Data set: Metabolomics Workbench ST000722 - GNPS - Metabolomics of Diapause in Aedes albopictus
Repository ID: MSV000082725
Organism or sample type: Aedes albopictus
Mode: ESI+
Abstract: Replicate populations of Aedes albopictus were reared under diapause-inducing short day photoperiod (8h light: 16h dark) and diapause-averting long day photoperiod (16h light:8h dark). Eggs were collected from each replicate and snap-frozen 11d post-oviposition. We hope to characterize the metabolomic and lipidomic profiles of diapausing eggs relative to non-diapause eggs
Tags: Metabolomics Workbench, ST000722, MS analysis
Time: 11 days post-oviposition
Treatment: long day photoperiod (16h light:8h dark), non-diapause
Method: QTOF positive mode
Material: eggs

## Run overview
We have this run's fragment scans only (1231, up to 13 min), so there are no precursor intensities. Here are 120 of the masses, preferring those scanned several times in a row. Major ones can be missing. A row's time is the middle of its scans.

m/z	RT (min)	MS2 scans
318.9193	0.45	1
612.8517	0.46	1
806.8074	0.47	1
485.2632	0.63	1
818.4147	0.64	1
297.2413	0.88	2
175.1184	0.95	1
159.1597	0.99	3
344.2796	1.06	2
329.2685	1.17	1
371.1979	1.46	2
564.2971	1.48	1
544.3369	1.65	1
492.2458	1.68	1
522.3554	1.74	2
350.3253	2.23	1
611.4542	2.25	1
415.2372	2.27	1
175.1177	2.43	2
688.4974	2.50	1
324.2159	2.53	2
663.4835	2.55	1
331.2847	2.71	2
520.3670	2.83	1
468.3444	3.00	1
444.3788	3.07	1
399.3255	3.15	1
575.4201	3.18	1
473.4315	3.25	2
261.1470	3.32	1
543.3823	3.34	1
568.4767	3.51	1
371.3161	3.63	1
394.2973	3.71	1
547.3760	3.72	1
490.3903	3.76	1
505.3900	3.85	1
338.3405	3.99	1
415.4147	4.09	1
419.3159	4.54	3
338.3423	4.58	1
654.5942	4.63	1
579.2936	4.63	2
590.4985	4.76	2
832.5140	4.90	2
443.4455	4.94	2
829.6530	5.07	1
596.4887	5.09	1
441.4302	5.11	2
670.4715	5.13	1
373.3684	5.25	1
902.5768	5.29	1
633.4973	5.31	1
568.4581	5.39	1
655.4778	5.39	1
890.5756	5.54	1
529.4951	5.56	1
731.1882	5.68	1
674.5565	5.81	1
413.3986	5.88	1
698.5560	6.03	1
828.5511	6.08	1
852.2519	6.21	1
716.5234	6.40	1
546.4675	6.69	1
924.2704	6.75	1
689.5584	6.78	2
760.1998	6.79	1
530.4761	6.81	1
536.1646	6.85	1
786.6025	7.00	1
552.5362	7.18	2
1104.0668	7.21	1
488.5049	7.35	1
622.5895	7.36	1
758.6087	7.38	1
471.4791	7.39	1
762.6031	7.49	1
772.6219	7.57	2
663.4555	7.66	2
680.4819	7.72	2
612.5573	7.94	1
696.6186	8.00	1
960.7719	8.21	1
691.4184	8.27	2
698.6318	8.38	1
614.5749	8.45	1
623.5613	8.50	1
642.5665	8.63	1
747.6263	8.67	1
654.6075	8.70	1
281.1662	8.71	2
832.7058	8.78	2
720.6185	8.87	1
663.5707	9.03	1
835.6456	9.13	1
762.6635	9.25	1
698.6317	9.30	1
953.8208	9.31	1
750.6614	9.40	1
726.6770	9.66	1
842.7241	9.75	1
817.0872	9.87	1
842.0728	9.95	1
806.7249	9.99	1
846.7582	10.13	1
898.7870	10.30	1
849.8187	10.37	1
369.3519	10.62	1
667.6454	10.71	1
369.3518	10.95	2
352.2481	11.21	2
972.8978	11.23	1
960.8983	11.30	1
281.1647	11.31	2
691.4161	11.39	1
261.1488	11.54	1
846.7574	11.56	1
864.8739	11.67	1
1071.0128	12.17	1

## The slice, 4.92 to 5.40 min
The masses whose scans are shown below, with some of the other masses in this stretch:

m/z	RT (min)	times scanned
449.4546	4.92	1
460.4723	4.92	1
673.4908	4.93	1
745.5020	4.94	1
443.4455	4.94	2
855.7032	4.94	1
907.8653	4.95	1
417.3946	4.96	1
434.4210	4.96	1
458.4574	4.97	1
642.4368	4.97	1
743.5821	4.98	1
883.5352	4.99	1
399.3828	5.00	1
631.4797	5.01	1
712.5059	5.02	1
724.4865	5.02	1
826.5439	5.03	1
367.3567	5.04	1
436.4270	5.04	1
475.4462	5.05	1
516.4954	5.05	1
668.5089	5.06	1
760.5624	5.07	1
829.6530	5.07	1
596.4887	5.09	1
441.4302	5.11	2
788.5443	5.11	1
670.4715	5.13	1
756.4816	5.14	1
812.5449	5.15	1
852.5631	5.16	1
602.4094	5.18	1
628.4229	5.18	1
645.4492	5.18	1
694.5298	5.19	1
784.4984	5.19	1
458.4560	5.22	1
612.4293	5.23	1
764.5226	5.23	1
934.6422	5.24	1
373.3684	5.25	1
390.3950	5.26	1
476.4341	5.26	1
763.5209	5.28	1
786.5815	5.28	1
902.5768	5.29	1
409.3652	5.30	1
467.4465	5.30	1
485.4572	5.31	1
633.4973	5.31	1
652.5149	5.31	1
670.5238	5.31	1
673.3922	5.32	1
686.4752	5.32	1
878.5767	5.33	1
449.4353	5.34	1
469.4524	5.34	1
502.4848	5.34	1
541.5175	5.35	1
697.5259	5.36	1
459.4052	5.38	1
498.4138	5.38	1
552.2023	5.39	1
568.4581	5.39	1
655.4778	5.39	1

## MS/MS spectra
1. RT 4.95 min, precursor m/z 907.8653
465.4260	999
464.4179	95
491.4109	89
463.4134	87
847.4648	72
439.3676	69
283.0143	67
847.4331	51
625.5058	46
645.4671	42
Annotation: Likely formula C28H58O3 ([2M+Na]+, ion C56H116NaO6+). Class: Fatty Acyls. Another ion of the same compound would help confirm this.
Peak assignments: m/z 465.4260 C28H58NaO3+

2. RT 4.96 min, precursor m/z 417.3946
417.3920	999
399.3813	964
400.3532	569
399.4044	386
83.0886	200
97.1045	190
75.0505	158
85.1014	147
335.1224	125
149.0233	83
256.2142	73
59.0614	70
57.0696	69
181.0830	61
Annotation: Best ion formula, uncertain: C25H53O4+.

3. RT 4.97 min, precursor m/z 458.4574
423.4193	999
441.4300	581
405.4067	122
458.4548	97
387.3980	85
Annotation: Composition C28H60NO3+; not identified further.
Peak assignments: m/z 387.3980 C28H51+; m/z 405.4067 C28H53O+; m/z 423.4193 C28H55O2+; m/z 441.4300 C28H57O3+; m/z 458.4548 precursor

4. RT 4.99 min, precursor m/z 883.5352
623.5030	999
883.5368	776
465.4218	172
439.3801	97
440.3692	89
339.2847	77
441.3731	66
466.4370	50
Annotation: Likely formula C47H79O13P ([M+H]+, ion C47H80O13P+).
Peak assignments: m/z 439.3801 C27H51O4+; m/z 441.3731 C30H49O2+; m/z 883.5368 precursor

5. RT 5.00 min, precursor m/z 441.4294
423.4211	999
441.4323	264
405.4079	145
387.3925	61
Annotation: Composition C28H57O3+; not identified further.
Peak assignments: m/z 405.4079 C28H53O+; m/z 423.4211 C28H55O2+; m/z 441.4323 precursor

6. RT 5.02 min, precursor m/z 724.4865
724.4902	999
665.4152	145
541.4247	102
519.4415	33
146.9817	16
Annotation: Likely formula C38H72NO8P ([M+Na]+, ion C38H72NNaO8P+). Class: Glycerophospholipids.
Peak assignments: m/z 146.9817 C2H5NaO4P+; m/z 519.4415 C33H59O4+; m/z 665.4152 C35H63NaO8P+; m/z 724.4902 precursor

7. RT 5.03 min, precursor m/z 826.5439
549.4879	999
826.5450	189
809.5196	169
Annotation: Likely formula C41H77O13P ([M+NH4]+, ion C41H81NO13P+).
Peak assignments: m/z 549.4879 C35H65O4+; m/z 809.5196 C41H78O13P+; m/z 826.5450 precursor

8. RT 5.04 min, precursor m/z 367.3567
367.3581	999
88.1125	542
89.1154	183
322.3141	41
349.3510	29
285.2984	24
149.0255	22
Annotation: Best ion formula, uncertain: C24H47O2+.

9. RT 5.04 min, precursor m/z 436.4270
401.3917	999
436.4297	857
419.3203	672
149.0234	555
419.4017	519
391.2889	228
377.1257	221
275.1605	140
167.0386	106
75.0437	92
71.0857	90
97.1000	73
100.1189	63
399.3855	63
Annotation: Low-mass fragments fit 75.0437 C3H7O2+, 71.0857 C5H11+.

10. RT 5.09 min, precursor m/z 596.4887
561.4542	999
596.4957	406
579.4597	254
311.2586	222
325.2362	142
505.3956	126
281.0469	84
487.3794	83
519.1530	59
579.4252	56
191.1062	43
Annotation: Composition C35H66NO6+; not identified further.

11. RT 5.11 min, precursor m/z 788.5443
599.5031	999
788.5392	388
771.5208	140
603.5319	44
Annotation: Likely formula C42H75O10P ([M+NH4]+, ion C42H79NO10P+). Class: Glycerophospholipids.
Peak assignments: m/z 599.5031 C39H67O4+; m/z 603.5319 C39H71O4+; m/z 771.5208 C42H76O10P+; m/z 788.5392 precursor

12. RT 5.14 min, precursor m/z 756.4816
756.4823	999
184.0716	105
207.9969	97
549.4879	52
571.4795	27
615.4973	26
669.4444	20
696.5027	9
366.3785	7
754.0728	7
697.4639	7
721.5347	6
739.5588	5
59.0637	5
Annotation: Composition C38H72NNaO10P+; not identified further. Class: Glycerophospholipids.
Peak assignments: m/z 207.9969 C3H8NNaO6P+; m/z 756.4823 precursor

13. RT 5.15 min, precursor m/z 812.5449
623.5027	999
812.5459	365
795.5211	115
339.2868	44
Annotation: PG 38:6, C44H75O10P, [M+NH4]+; phosphatidylglycerol (or its isomer BMP) by its class-specific fragments.
Peak assignments: m/z 339.2868 C21H39O3+; m/z 812.5459 precursor

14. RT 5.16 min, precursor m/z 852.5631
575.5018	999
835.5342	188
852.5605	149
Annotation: Likely formula C43H79O13P ([M+NH4]+, ion C43H83NO13P+).
Peak assignments: m/z 575.5018 C37H67O4+; m/z 835.5342 C43H80O13P+; m/z 852.5605 precursor

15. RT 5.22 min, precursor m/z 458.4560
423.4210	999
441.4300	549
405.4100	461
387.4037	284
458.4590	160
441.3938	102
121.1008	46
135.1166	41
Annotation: Composition C28H60NO3+; not identified further.
Peak assignments: m/z 121.1008 C9H13+; m/z 135.1166 C10H15+; m/z 405.4100 C28H53O+; m/z 423.4210 C28H55O2+; m/z 441.4300 C28H57O3+; m/z 458.4590 precursor

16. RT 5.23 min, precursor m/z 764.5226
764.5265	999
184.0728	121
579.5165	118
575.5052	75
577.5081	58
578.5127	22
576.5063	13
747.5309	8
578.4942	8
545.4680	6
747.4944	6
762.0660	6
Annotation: Best ion formula, uncertain: C43H75NO8P+. Class: Glycerophospholipids.
Peak assignments: m/z 184.0728 C5H15NO4P+; m/z 578.4942 C39H64NO2+; m/z 747.4944 C43H72O8P+; m/z 764.5265 precursor

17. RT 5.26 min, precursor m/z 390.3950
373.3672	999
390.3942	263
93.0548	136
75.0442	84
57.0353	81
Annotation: Probably MG O-20:0, C23H48O3, as [M+NH4]+.
Peak assignments: m/z 75.0442 C3H7O2+; m/z 93.0548 C3H9O3+; m/z 373.3672 C23H49O3+; m/z 390.3942 precursor

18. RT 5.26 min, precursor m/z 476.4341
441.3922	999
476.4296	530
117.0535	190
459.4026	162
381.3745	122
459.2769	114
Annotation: Likely formula C27H54O5 ([M+NH4]+, ion C27H58NO5+).
Peak assignments: m/z 117.0535 C5H9O3+; m/z 381.3745 C25H49O2+; m/z 441.3922 C27H53O4+; m/z 459.4026 C27H55O5+; m/z 476.4296 precursor

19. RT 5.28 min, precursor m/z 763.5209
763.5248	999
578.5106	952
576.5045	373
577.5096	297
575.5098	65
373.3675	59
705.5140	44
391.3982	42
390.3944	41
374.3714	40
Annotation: Best ion formula, uncertain: C42H77NaO8P+. Another ion of the same compound would help confirm this.

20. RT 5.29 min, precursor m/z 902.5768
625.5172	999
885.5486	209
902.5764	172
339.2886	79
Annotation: Likely formula C47H81O13P ([M+NH4]+, ion C47H85NO13P+). Class: Glycerophospholipids.
Peak assignments: m/z 339.2886 C21H39O3+; m/z 885.5486 C47H82O13P+; m/z 902.5764 precursor

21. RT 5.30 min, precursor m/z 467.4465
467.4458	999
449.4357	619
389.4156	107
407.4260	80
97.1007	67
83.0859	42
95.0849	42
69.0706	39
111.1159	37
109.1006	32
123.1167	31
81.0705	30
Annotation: Composition C30H59O3+; not identified further.
Peak assignments: m/z 69.0706 C5H9+; m/z 81.0705 C6H9+; m/z 83.0859 C6H11+; m/z 95.0849 C7H11+; m/z 97.1007 C7H13+; m/z 109.1006 C8H13+; m/z 111.1159 C8H15+; m/z 123.1167 C9H15+; m/z 389.4156 C28H53+; m/z 407.4260 C28H55O+; m/z 449.4357 C30H57O2+; m/z 467.4458 precursor

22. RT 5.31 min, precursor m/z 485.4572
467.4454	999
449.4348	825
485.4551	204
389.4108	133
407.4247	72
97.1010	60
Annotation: Composition C30H61O4+; not identified further.
Peak assignments: m/z 97.1010 C7H13+; m/z 407.4247 C28H55O+; m/z 449.4348 C30H57O2+; m/z 467.4454 C30H59O3+; m/z 485.4551 precursor

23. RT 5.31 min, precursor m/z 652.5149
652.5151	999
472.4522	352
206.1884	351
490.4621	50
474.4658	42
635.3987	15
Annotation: Probably HexCer 32:2;O2, C38H71NO8, as [M+H-H2O]+.
Peak assignments: m/z 472.4522 C32H58NO+; m/z 474.4658 C32H60NO+; m/z 490.4621 C32H60NO2+; m/z 652.5151 precursor

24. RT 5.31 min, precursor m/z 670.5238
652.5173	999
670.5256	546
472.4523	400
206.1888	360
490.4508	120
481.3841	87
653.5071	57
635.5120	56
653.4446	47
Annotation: Comes out with scan 23, and the two masses fit one molecule, C38H71NO8, as [M+H-H2O]+ there and [M+H]+ here. A weak lead: HexCer 32:2;O2, C38H71NO8, [M+H]+.
Peak assignments: m/z 206.1888 C14H24N+; m/z 472.4523 C32H58NO+; m/z 490.4508 C36H58+•; m/z 652.5173 C38H70NO7+; m/z 670.5256 precursor

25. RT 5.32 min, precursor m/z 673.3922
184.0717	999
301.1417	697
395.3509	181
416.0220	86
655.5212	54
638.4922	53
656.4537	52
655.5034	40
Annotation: Tentative formulas, best first: C45H53O5+, score 0.10.

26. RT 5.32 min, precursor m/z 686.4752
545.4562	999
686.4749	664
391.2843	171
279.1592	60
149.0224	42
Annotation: [M+H]+ of PE 32:3, C37H68NO8P (rule-based lipid annotation).
Peak assignments: m/z 149.0224 C8H5O3+; m/z 279.1592 C16H23O4+; m/z 391.2843 C24H39O4+; m/z 545.4562 C35H61O4+; m/z 686.4749 precursor

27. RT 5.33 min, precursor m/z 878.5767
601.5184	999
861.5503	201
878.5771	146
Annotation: Likely formula C45H81O13P ([M+NH4]+, ion C45H85NO13P+). Class: Glycerophospholipids.
Peak assignments: m/z 601.5184 C39H69O4+; m/z 861.5503 C45H82O13P+; m/z 878.5771 precursor

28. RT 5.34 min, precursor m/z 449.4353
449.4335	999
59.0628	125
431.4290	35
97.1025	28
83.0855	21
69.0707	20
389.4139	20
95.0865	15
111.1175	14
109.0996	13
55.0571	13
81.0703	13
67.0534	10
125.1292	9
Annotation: Composition C30H57O2+; not identified further. Another ion of the same compound would help confirm this.

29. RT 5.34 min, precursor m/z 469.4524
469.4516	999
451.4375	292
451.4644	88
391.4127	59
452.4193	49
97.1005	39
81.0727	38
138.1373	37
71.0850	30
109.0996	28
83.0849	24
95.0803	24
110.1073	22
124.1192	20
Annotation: Best ion formula, uncertain: C30H59O3+. What was isolated is the M+2 isotope of that ion.

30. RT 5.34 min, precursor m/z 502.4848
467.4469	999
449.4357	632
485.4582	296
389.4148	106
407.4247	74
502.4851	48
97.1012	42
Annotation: Likely formula C30H60O4 ([M+NH4]+, ion C30H64NO4+).
Peak assignments: m/z 97.1012 C7H13+; m/z 389.4148 C28H53+; m/z 407.4247 C28H55O+; m/z 449.4357 C30H57O2+; m/z 467.4469 C30H59O3+; m/z 485.4582 C30H61O4+; m/z 502.4851 precursor

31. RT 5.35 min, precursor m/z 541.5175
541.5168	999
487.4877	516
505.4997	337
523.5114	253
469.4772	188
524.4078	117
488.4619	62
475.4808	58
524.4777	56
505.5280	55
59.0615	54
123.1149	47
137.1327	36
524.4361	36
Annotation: Low-mass fragments fit 137.1327 C10H17+.

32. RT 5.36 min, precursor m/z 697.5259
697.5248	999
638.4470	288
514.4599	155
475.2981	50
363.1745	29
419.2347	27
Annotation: [M+Na]+ of SM 32:1;O2, C37H75N2O6P.
Peak assignments: m/z 638.4470 C34H66NNaO6P+; m/z 697.5248 precursor

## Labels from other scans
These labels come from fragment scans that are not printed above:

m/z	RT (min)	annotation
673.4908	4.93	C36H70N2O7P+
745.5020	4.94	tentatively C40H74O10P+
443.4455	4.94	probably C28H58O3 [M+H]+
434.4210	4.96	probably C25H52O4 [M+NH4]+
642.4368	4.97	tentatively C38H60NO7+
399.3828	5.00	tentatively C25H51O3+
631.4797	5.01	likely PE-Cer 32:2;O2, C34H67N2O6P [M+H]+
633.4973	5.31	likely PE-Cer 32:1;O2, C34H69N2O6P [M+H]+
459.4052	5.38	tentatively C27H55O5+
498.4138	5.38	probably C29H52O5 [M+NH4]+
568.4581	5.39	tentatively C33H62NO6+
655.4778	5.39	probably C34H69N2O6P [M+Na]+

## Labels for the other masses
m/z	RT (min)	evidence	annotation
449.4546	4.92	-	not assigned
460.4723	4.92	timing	probably [M+NH4]+ of the molecule that gives 443.4455 (C28H58O3)
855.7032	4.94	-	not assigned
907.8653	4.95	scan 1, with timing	probably [2M+Na]+ of the molecule that gives 443.4455 (C28H58O3)
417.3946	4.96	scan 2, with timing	probably [M+H]+ of the molecule that gives 434.4210 (C25H52O4)
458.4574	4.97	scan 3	C28H60NO3+
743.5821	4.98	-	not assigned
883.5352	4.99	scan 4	probably C47H79O13P [M+H]+
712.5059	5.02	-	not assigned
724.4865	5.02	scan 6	probably C38H72NO8P [M+Na]+
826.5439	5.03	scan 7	probably C41H77O13P [M+NH4]+
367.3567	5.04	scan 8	tentatively C24H47O2+
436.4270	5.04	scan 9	not assigned
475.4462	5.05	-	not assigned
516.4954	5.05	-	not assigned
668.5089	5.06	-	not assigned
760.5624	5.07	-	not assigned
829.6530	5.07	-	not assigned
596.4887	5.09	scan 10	probably C35H66NO6+
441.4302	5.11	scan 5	C28H57O3+
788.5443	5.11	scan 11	probably C42H75O10P [M+NH4]+
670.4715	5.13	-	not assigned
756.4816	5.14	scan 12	C38H72NNaO10P+
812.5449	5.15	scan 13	PG 38:6 or its isomer BMP, C44H75O10P [M+NH4]+
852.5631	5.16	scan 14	probably C43H79O13P [M+NH4]+
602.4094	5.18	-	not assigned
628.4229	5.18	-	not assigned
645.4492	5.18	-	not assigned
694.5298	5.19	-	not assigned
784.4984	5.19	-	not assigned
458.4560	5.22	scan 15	C28H60NO3+
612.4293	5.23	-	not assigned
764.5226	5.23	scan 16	tentatively C43H75NO8P+
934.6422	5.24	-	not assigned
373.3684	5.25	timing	probably [M+H]+ of the molecule that gives 390.3950 (likely MG O-20:0)
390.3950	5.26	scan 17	likely MG O-20:0, C23H48O3 [M+NH4]+
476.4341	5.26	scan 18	probably C27H54O5 [M+NH4]+
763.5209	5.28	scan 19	tentatively C42H77NaO8P+
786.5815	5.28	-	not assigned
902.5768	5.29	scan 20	probably C47H81O13P [M+NH4]+
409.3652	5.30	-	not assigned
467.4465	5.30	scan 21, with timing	probably [M+H-H2O]+ of the molecule that gives 502.4848 (C30H60O4)
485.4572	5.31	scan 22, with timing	probably [M+H]+ of the molecule that gives 502.4848 (C30H60O4)
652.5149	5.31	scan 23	likely HexCer 32:2;O2, C38H71NO8 [M+H-H2O]+
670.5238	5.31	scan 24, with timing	probably [M+H]+ of the molecule that gives 652.5149 (likely HexCer 32:2;O2)
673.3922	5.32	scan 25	not assigned
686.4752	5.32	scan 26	PE 32:3, C37H68NO8P [M+H]+
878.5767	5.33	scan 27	probably C45H81O13P [M+NH4]+
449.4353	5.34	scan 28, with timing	probably [M+H-2H2O]+ of the molecule that gives 502.4848 (C30H60O4)
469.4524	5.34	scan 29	perhaps an isotope peak of C30H59O3+
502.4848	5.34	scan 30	probably C30H60O4 [M+NH4]+
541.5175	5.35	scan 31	not assigned
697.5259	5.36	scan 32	SM 32:1;O2, C37H75N2O6P [M+Na]+
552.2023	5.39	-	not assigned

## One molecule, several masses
- At 4.94 min, 3 masses probably come from one molecule, C28H58O3: 443.4455 [M+H]+, 460.4723 [M+NH4]+ and 907.8653 [2M+Na]+.
- At 4.96 min, 2 masses probably come from one molecule, C25H52O4: 434.4210 [M+NH4]+ and 417.3946 [M+H]+.
- At 5.26 min, 2 masses probably come from one molecule, likely MG O-20:0 (C23H48O3): 390.3950 [M+NH4]+ and 373.3684 [M+H]+.
- At 5.31 min, 2 masses probably come from one molecule, likely HexCer 32:2;O2 (C38H71NO8): 652.5149 [M+H-H2O]+ and 670.5238 [M+H]+.
- At 5.34 min, 4 masses probably come from one molecule, C30H60O4: 502.4848 [M+NH4]+, 485.4572 [M+H]+, 467.4465 [M+H-H2O]+ and 449.4353 [M+H-2H2O]+.